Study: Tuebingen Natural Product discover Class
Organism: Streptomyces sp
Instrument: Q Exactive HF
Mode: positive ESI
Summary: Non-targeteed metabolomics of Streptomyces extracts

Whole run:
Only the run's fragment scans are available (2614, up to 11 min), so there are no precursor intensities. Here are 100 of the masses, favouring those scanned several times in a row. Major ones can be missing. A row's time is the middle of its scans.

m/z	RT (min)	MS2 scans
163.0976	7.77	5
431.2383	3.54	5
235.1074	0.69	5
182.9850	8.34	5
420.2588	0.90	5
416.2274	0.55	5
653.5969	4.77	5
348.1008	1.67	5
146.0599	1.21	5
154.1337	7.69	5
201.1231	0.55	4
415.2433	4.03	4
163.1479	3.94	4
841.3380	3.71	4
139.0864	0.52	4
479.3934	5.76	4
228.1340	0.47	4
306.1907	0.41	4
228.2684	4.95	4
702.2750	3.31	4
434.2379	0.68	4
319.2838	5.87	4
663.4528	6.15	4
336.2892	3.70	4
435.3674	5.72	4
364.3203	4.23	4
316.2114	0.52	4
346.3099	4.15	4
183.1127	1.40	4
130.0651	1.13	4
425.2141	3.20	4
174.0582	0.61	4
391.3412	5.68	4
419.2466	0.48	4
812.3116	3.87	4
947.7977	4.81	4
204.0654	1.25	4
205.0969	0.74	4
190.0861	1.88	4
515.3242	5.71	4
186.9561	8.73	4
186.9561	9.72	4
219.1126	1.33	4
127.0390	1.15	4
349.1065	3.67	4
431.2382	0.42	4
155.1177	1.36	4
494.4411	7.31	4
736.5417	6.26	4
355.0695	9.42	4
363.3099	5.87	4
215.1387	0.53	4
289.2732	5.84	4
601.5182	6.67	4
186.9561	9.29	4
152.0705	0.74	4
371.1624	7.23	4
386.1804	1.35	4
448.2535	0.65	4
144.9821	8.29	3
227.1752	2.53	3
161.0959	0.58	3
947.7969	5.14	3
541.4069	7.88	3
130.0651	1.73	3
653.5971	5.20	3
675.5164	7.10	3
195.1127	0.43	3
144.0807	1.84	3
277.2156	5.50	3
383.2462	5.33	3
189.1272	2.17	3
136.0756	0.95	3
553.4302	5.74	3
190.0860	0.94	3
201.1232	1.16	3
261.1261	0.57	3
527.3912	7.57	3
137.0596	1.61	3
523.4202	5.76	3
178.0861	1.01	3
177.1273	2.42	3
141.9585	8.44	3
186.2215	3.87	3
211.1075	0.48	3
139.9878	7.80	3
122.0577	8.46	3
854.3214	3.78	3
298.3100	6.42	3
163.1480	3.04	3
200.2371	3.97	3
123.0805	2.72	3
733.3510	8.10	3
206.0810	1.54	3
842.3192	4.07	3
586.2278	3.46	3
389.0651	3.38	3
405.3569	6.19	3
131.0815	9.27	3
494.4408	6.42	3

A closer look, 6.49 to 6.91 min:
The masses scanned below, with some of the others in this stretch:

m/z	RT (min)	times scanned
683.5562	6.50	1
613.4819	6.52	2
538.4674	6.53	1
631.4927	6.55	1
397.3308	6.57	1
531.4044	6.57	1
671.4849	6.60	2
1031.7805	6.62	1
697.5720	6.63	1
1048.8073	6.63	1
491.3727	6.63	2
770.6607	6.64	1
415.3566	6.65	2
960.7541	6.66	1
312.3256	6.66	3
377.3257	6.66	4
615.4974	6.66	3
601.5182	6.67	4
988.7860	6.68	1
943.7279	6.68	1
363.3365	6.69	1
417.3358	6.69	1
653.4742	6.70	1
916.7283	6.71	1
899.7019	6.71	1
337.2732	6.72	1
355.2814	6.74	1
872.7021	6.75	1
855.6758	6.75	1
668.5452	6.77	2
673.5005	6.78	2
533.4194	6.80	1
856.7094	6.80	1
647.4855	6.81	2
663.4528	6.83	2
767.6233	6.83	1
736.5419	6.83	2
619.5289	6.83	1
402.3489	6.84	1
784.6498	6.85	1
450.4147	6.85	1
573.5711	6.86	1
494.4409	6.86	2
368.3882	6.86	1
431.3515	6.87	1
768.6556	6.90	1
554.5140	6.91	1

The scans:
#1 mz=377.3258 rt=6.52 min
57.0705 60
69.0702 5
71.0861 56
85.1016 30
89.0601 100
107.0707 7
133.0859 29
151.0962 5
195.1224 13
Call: [M+H]+ of C21H44O5; a weak lead is 2-[2-[2-(2-tridecoxyethoxy)ethoxy]ethoxy]ethanol, CCCCCCCCCCCCCOCCOCCOCCOCCO or something close to it. Class: Organooxygen compounds.
Assigned peaks:
195.1224 C8H19O5+
151.0962 C6H15O4+
107.0707 C4H11O3+
85.1016 C6H13+
71.0861 C5H11+
69.0702 C5H9+
57.0705 C4H9+

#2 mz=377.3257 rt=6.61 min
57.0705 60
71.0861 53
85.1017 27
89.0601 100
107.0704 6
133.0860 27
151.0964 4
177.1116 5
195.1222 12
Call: [M+H]+ of C21H44O5; a weak lead is 2-[2-[2-(2-tridecoxyethoxy)ethoxy]ethoxy]ethanol, CCCCCCCCCCCCCOCCOCCOCCOCCO or something close to it. Class: Organooxygen compounds.
Assigned peaks:
195.1222 C8H19O5+
151.0964 C6H15O4+
107.0704 C4H11O3+
85.1017 C6H13+
71.0861 C5H11+
57.0705 C4H9+

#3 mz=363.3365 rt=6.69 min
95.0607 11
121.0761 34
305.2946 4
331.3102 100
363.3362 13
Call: Ion formula probably C23H43N2O+.
Assigned peaks:
363.3362 C23H43N2O+ precursor
331.3102 C22H39N2+ (CH4O lost)
305.2946 C20H37N2+ (C3H6O lost)
121.0761 C7H9N2+
95.0607 C5H7N2+

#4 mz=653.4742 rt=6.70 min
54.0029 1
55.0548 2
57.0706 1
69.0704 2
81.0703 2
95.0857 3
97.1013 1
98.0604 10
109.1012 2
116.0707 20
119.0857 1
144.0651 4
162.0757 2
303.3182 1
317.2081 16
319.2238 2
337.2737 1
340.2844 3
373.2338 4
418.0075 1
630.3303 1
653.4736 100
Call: Composition C39H66NaO6+; not identified further. Another ion of the same compound would help confirm this.

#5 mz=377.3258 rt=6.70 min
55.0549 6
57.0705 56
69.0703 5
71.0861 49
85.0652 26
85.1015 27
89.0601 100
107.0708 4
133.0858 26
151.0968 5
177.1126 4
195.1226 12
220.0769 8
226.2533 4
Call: [M+H]+ of C21H44O5; a weak lead is 2-[2-[2-(2-tridecoxyethoxy)ethoxy]ethoxy]ethanol, CCCCCCCCCCCCCOCCOCCOCCOCCO or something close to it. Class: Organooxygen compounds.
Assigned peaks:
195.1226 C8H19O5+
151.0968 C6H15O4+
107.0708 C4H11O3+
85.1015 C6H13+
85.0652 C5H9O+
71.0861 C5H11+
69.0703 C5H9+
57.0705 C4H9+
55.0549 C4H7+

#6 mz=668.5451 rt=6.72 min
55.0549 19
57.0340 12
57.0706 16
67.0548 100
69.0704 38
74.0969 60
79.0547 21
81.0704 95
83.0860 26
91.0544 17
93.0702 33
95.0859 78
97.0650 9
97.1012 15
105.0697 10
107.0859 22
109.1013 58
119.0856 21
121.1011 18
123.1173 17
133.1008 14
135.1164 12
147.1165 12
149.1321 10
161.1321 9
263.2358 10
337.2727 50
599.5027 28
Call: Ion formula probably C39H74NO7+.
Assigned peaks:
161.1321 C12H17+
149.1321 C11H17+
147.1165 C11H15+
135.1164 C10H15+
133.1008 C10H13+
123.1173 C9H15+
121.1011 C9H13+
119.0856 C9H11+
109.1013 C8H13+
107.0859 C8H11+
105.0697 C8H9+
97.1012 C7H13+
97.0650 C6H9O+
95.0859 C7H11+
93.0702 C7H9+
91.0544 C7H7+
83.0860 C6H11+
81.0704 C6H9+
79.0547 C6H7+
69.0704 C5H9+
67.0548 C5H7+
57.0706 C4H9+
57.0340 C3H5O+
55.0549 C4H7+

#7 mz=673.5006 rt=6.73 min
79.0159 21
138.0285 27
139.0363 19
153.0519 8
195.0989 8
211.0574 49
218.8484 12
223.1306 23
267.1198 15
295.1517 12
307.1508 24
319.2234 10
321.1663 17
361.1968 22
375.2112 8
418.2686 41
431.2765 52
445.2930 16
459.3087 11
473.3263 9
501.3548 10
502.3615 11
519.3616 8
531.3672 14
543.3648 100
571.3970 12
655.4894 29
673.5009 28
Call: Ion formula probably C39H70NaO7+.
Assigned peaks:
673.5009 C39H70NaO7+ precursor
571.3970 C33H56NaO6+
543.3648 C31H52NaO6+
531.3672 C30H52NaO6+
501.3548 C29H50NaO5+
459.3087 C26H44NaO5+
445.2930 C25H42NaO5+
431.2765 C24H40NaO5+
418.2686 C23H39NaO5+•
295.1517 C14H24NaO5+
267.1198 C12H20NaO5+
223.1306 C11H20NaO3+
211.0574 C8H12NaO5+
195.0989 C9H16NaO3+
153.0519 C6H10NaO3+
139.0363 C5H8NaO3+
79.0159 C3H4NaO+

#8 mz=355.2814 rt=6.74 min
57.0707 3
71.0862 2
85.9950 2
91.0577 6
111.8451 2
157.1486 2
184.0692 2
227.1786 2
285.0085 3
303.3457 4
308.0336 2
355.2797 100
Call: Likely siloxane background ion. A better scan would help confirm this.

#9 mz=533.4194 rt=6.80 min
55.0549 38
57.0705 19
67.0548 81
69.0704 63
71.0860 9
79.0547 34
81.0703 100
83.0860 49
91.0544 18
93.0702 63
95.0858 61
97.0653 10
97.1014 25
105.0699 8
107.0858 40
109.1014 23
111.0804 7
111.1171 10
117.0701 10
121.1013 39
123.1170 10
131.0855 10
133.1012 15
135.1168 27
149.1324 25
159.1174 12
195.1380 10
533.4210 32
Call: Ion formula probably C33H57O5+.
Assigned peaks:
533.4210 C33H57O5+ precursor
195.1380 C12H19O2+
159.1174 C12H15+
149.1324 C11H17+
135.1168 C10H15+
133.1012 C10H13+
131.0855 C10H11+
123.1170 C9H15+
121.1013 C9H13+
117.0701 C9H9+
111.1171 C8H15+
111.0804 C7H11O+
109.1014 C8H13+
107.0858 C8H11+
105.0699 C8H9+
97.1014 C7H13+
97.0653 C6H9O+
95.0858 C7H11+
93.0702 C7H9+
91.0544 C7H7+
83.0860 C6H11+
81.0703 C6H9+
79.0547 C6H7+
71.0860 C5H11+
69.0704 C5H9+
67.0548 C5H7+
57.0705 C4H9+
55.0549 C4H7+

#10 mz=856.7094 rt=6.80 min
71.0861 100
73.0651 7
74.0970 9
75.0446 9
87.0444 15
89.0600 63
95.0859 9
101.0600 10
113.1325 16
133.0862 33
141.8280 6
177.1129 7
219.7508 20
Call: Ion C46H98NO12+, likely [M+NH4]+ of C46H94O12; structure open.
Assigned peaks:
113.1325 C8H17+
101.0600 C5H9O2+
95.0859 C7H11+
87.0444 C4H7O2+
75.0446 C3H7O2+
73.0651 C4H9O+
71.0861 C5H11+
Candidates for C46H94O12 [M+NH4]+, with the chance of each:
CCCCCCCCCCCCCCCCOCCOCCOCCOCCOCCOCCOCCOCCOCCOCCOCCOCCCCCCCC (0.09)
CCCCCCCCCCCCCCCCCCCCCCCCOCCOCCOCCOCCOCCOCCOCCOCCOCCOCCOCCO (in silico) (0.03)
none of these (0.88)

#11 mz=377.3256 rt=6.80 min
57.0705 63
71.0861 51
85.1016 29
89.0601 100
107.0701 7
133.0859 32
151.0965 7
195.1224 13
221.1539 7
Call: [M+H]+ of C21H44O5; a weak lead is 2-[2-[2-(2-tridecoxyethoxy)ethoxy]ethoxy]ethanol, CCCCCCCCCCCCCOCCOCCOCCOCCO or something close to it. Class: Organooxygen compounds.
Assigned peaks:
195.1224 C8H19O5+
151.0965 C6H15O4+
107.0701 C4H11O3+
85.1016 C6H13+
71.0861 C5H11+
57.0705 C4H9+

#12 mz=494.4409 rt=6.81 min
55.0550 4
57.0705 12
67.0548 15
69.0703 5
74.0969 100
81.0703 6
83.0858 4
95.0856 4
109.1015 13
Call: Ion formula probably C27H60NO6+. This spectrum alone may not be enough to confirm it.
Assigned peaks:
109.1015 C8H13+
95.0856 C7H11+
83.0858 C6H11+
81.0703 C6H9+
69.0703 C5H9+
67.0548 C5H7+
57.0705 C4H9+
55.0550 C4H7+

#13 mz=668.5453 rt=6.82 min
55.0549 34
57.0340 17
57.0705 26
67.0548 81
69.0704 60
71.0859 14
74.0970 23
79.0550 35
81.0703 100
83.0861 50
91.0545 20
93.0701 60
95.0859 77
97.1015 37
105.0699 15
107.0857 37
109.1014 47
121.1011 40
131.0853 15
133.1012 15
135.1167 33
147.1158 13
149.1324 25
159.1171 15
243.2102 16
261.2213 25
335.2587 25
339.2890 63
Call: Ion formula probably C39H74NO7+.
Assigned peaks:
339.2890 C21H39O3+
335.2587 C21H35O3+
261.2213 C18H29O+
243.2102 C18H27+
159.1171 C12H15+
149.1324 C11H17+
135.1167 C10H15+
133.1012 C10H13+
131.0853 C10H11+
121.1011 C9H13+
109.1014 C8H13+
107.0857 C8H11+
105.0699 C8H9+
97.1015 C7H13+
95.0859 C7H11+
93.0701 C7H9+
91.0545 C7H7+
83.0861 C6H11+
81.0703 C6H9+
79.0550 C6H7+
71.0859 C5H11+
69.0704 C5H9+
67.0548 C5H7+
57.0705 C4H9+
57.0340 C3H5O+
55.0549 C4H7+

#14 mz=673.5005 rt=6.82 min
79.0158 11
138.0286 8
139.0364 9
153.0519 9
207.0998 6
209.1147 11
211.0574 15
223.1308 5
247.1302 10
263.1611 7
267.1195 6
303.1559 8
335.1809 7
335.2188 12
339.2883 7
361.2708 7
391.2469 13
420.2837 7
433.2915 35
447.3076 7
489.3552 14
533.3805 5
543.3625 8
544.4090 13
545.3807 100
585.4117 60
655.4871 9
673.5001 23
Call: Ion formula probably C39H70NaO7+.
Assigned peaks:
673.5001 C39H70NaO7+ precursor
585.4117 C34H58NaO6+ (C5H12O lost)
545.3807 C31H54NaO6+
544.4090 C32H57NaO5+•
533.3805 C30H54NaO6+
489.3552 C28H50NaO5+
447.3076 C25H44NaO5+
391.2469 C21H36NaO5+
361.2708 C21H38NaO3+
339.2883 C19H40NaO3+
335.2188 C18H32NaO4+
263.1611 C14H24NaO3+
247.1302 C13H20NaO3+
223.1308 C11H20NaO3+
211.0574 C8H12NaO5+
209.1147 C10H18NaO3+
207.0998 C10H16NaO3+
153.0519 C6H10NaO3+
139.0364 C5H8NaO3+
79.0158 C3H4NaO+

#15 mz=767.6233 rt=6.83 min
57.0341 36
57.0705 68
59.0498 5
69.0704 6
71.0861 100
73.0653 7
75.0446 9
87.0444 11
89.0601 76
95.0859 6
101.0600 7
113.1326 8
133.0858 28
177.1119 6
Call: Ion formula probably C42H87O11+.
Assigned peaks:
113.1326 C8H17+
101.0600 C5H9O2+
95.0859 C7H11+
87.0444 C4H7O2+
75.0446 C3H7O2+
73.0653 C4H9O+
71.0861 C5H11+
69.0704 C5H9+
59.0498 C3H7O+
57.0705 C4H9+
57.0341 C3H5O+

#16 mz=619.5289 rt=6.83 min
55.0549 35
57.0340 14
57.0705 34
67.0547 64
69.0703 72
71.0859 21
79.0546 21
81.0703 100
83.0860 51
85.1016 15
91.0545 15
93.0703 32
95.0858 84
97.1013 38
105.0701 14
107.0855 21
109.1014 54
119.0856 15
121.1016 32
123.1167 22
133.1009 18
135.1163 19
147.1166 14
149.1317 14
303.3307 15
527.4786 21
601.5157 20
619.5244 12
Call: Ion C39H71O5+, likely [M+H]+ of C39H70O5; structure open.
Assigned peaks:
619.5244 C39H71O5+ precursor
149.1317 C11H17+
147.1166 C11H15+
135.1163 C10H15+
133.1009 C10H13+
123.1167 C9H15+
121.1016 C9H13+
119.0856 C9H11+
109.1014 C8H13+
107.0855 C8H11+
105.0701 C8H9+
97.1013 C7H13+
95.0858 C7H11+
93.0703 C7H9+
91.0545 C7H7+
85.1016 C6H13+
83.0860 C6H11+
81.0703 C6H9+
79.0546 C6H7+
71.0859 C5H11+
69.0703 C5H9+
67.0547 C5H7+
57.0705 C4H9+
57.0340 C3H5O+
55.0549 C4H7+

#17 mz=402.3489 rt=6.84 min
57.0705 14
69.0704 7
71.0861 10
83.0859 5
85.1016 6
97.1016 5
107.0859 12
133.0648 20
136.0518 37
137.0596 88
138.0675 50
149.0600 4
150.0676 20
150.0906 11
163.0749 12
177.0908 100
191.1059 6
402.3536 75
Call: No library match. No confident formula. By mass alone: 107.0859 C8H11+, 85.1016 C6H13+, 83.0859 C6H11+, 71.0861 C5H11+, 69.0704 C5H9+.

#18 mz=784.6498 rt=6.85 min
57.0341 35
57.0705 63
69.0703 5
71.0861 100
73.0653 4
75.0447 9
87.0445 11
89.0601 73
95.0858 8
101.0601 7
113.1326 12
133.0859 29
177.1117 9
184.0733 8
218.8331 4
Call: Ion C42H90NO11+, likely [M+NH4]+ of C42H86O11; structure open.
Assigned peaks:
113.1326 C8H17+
101.0601 C5H9O2+
95.0858 C7H11+
87.0445 C4H7O2+
75.0447 C3H7O2+
73.0653 C4H9O+
71.0861 C5H11+
69.0703 C5H9+
57.0705 C4H9+
57.0341 C3H5O+
Candidates for C42H86O11 [M+NH4]+, with the chance of each:
CCCCCCCCCCCCCCCCCCCCCCOCCOCCOCCOCCOCCOCCOCCOCCOCCOCCO (0.18)
none of these (0.82)

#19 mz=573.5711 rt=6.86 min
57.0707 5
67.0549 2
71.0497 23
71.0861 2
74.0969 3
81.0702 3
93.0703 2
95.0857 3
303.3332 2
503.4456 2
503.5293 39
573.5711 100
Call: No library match. Ranked ion formulas (unconfirmed): C38H73N2O+, score 0.65. If right, neutral C38H72N2O, [M+H]+. Under C38H73N2O+: assigned ions: 503.5293 C34H67N2+, 95.0857 C7H11+, 93.0703 C7H9+, 81.0702 C6H9+, 74.0969 C4H12N+, 71.0861 C5H11+, 71.0497 C4H7O+, 67.0549 C5H7+, 57.0707 C4H9+.

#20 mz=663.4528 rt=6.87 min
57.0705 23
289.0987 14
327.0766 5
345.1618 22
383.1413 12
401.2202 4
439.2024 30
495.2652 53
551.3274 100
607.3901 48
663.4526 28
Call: Tris(2,4-di-tert-butylphenyl)phosphate, CC(C)(C)c1ccc(OP(=O)(Oc2ccc(C(C)(C)C)cc2C(C)(C)C)Oc2ccc(C(C)(C)C)cc2C(C)(C)C)c(C(C)(C)C)c1; C42H63O4P, [M+H]+. No standard was run. Class: Organic phosphoric acids and derivatives.
Assigned peaks:
663.4526 C42H64O4P+ precursor
607.3901 C38H56O4P+ (C4H8 lost)
495.2652 C30H40O4P+
383.1413 C22H24O4P+
345.1618 C20H26O3P+
289.0987 C16H18O3P+
57.0705 C4H9+ (*C(C)(C)C)
Candidates for C42H63O4P [M+H]+, with the chance of each:
Tris(2,4-di-tert-butylphenyl)phosphate, CC(C)(C)c1ccc(OP(=O)(Oc2ccc(C(C)(C)C)cc2C(C)(C)C)Oc2ccc(C(C)(C)C)cc2C(C)(C)C)c(C(C)(C)C)c1 (0.91)
none of these (0.09)

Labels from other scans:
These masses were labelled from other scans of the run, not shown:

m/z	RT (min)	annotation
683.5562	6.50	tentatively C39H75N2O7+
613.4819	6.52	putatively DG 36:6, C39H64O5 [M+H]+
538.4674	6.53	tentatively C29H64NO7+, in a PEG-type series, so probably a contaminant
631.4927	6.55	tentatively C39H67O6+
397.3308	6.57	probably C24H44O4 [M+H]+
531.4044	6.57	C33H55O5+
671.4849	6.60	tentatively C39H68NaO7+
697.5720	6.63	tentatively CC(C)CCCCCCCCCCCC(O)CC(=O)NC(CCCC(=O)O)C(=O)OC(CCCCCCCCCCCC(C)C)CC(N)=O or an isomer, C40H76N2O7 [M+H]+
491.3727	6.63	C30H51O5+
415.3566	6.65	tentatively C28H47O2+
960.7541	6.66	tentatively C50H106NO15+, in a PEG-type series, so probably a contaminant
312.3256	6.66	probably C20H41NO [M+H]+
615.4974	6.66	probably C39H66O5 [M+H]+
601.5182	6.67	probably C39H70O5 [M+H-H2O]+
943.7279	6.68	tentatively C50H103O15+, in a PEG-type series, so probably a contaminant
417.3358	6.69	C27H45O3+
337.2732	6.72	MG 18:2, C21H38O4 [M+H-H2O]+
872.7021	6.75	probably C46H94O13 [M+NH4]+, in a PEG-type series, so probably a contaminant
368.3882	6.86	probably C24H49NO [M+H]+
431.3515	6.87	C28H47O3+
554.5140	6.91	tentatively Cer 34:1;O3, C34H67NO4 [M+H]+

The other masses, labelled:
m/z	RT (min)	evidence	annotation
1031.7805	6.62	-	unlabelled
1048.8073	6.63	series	probably an ethoxylated polymer, one of a series with steps of C2H4O
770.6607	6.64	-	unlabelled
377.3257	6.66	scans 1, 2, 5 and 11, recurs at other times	tentatively 2-[2-[2-(2-tridecoxyethoxy)ethoxy]ethoxy]ethanol or an isomer, C21H44O5 [M+H]+, usually a lab contaminant (perhaps background, or a peak's tail)
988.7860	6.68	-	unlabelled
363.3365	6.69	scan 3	tentatively C23H43N2O+
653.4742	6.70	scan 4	probably C39H66NaO6+
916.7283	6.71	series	probably an ethoxylated polymer, one of a series with steps of C2H4O
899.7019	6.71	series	probably an ethoxylated polymer, one of a series with steps of C2H4O
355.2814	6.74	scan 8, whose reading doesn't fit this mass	unlabelled
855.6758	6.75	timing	probably [M+H]+ of the molecule that gives 872.7021 (C46H94O13), in a PEG-type series, so probably a contaminant
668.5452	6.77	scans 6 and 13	tentatively C39H74NO7+
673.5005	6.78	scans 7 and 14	tentatively C39H70NaO7+
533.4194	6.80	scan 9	tentatively C33H57O5+
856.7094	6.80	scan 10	probably C46H94O12 [M+NH4]+
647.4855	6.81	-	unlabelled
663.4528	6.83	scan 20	Tris(2,4-di-tert-butylphenyl)phosphate, C42H63O4P [M+H]+, usually a lab contaminant
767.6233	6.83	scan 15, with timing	probably [M+H]+ of the molecule that gives 784.6498 (C42H86O11), in a PEG-type series, so probably a contaminant
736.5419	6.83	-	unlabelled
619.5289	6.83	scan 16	probably C39H70O5 [M+H]+
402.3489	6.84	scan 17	unlabelled
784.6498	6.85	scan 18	probably C42H86O11 [M+NH4]+, in a PEG-type series, so probably a contaminant
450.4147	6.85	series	probably an ethoxylated polymer, one of a series with steps of C2H4O
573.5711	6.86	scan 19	unlabelled
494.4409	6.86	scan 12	tentatively C27H60NO6+, in a PEG-type series, so probably a contaminant
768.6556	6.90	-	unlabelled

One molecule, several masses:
- At 6.75 min, 2 masses probably come from one molecule, C46H94O13, in a PEG-type series, so probably a contaminant: 872.7021 [M+NH4]+ and 855.6758 [M+H]+.
- At 6.85 min, 2 masses probably come from one molecule, C42H86O11, in a PEG-type series, so probably a contaminant: 784.6498 [M+NH4]+ and 767.6233 [M+H]+.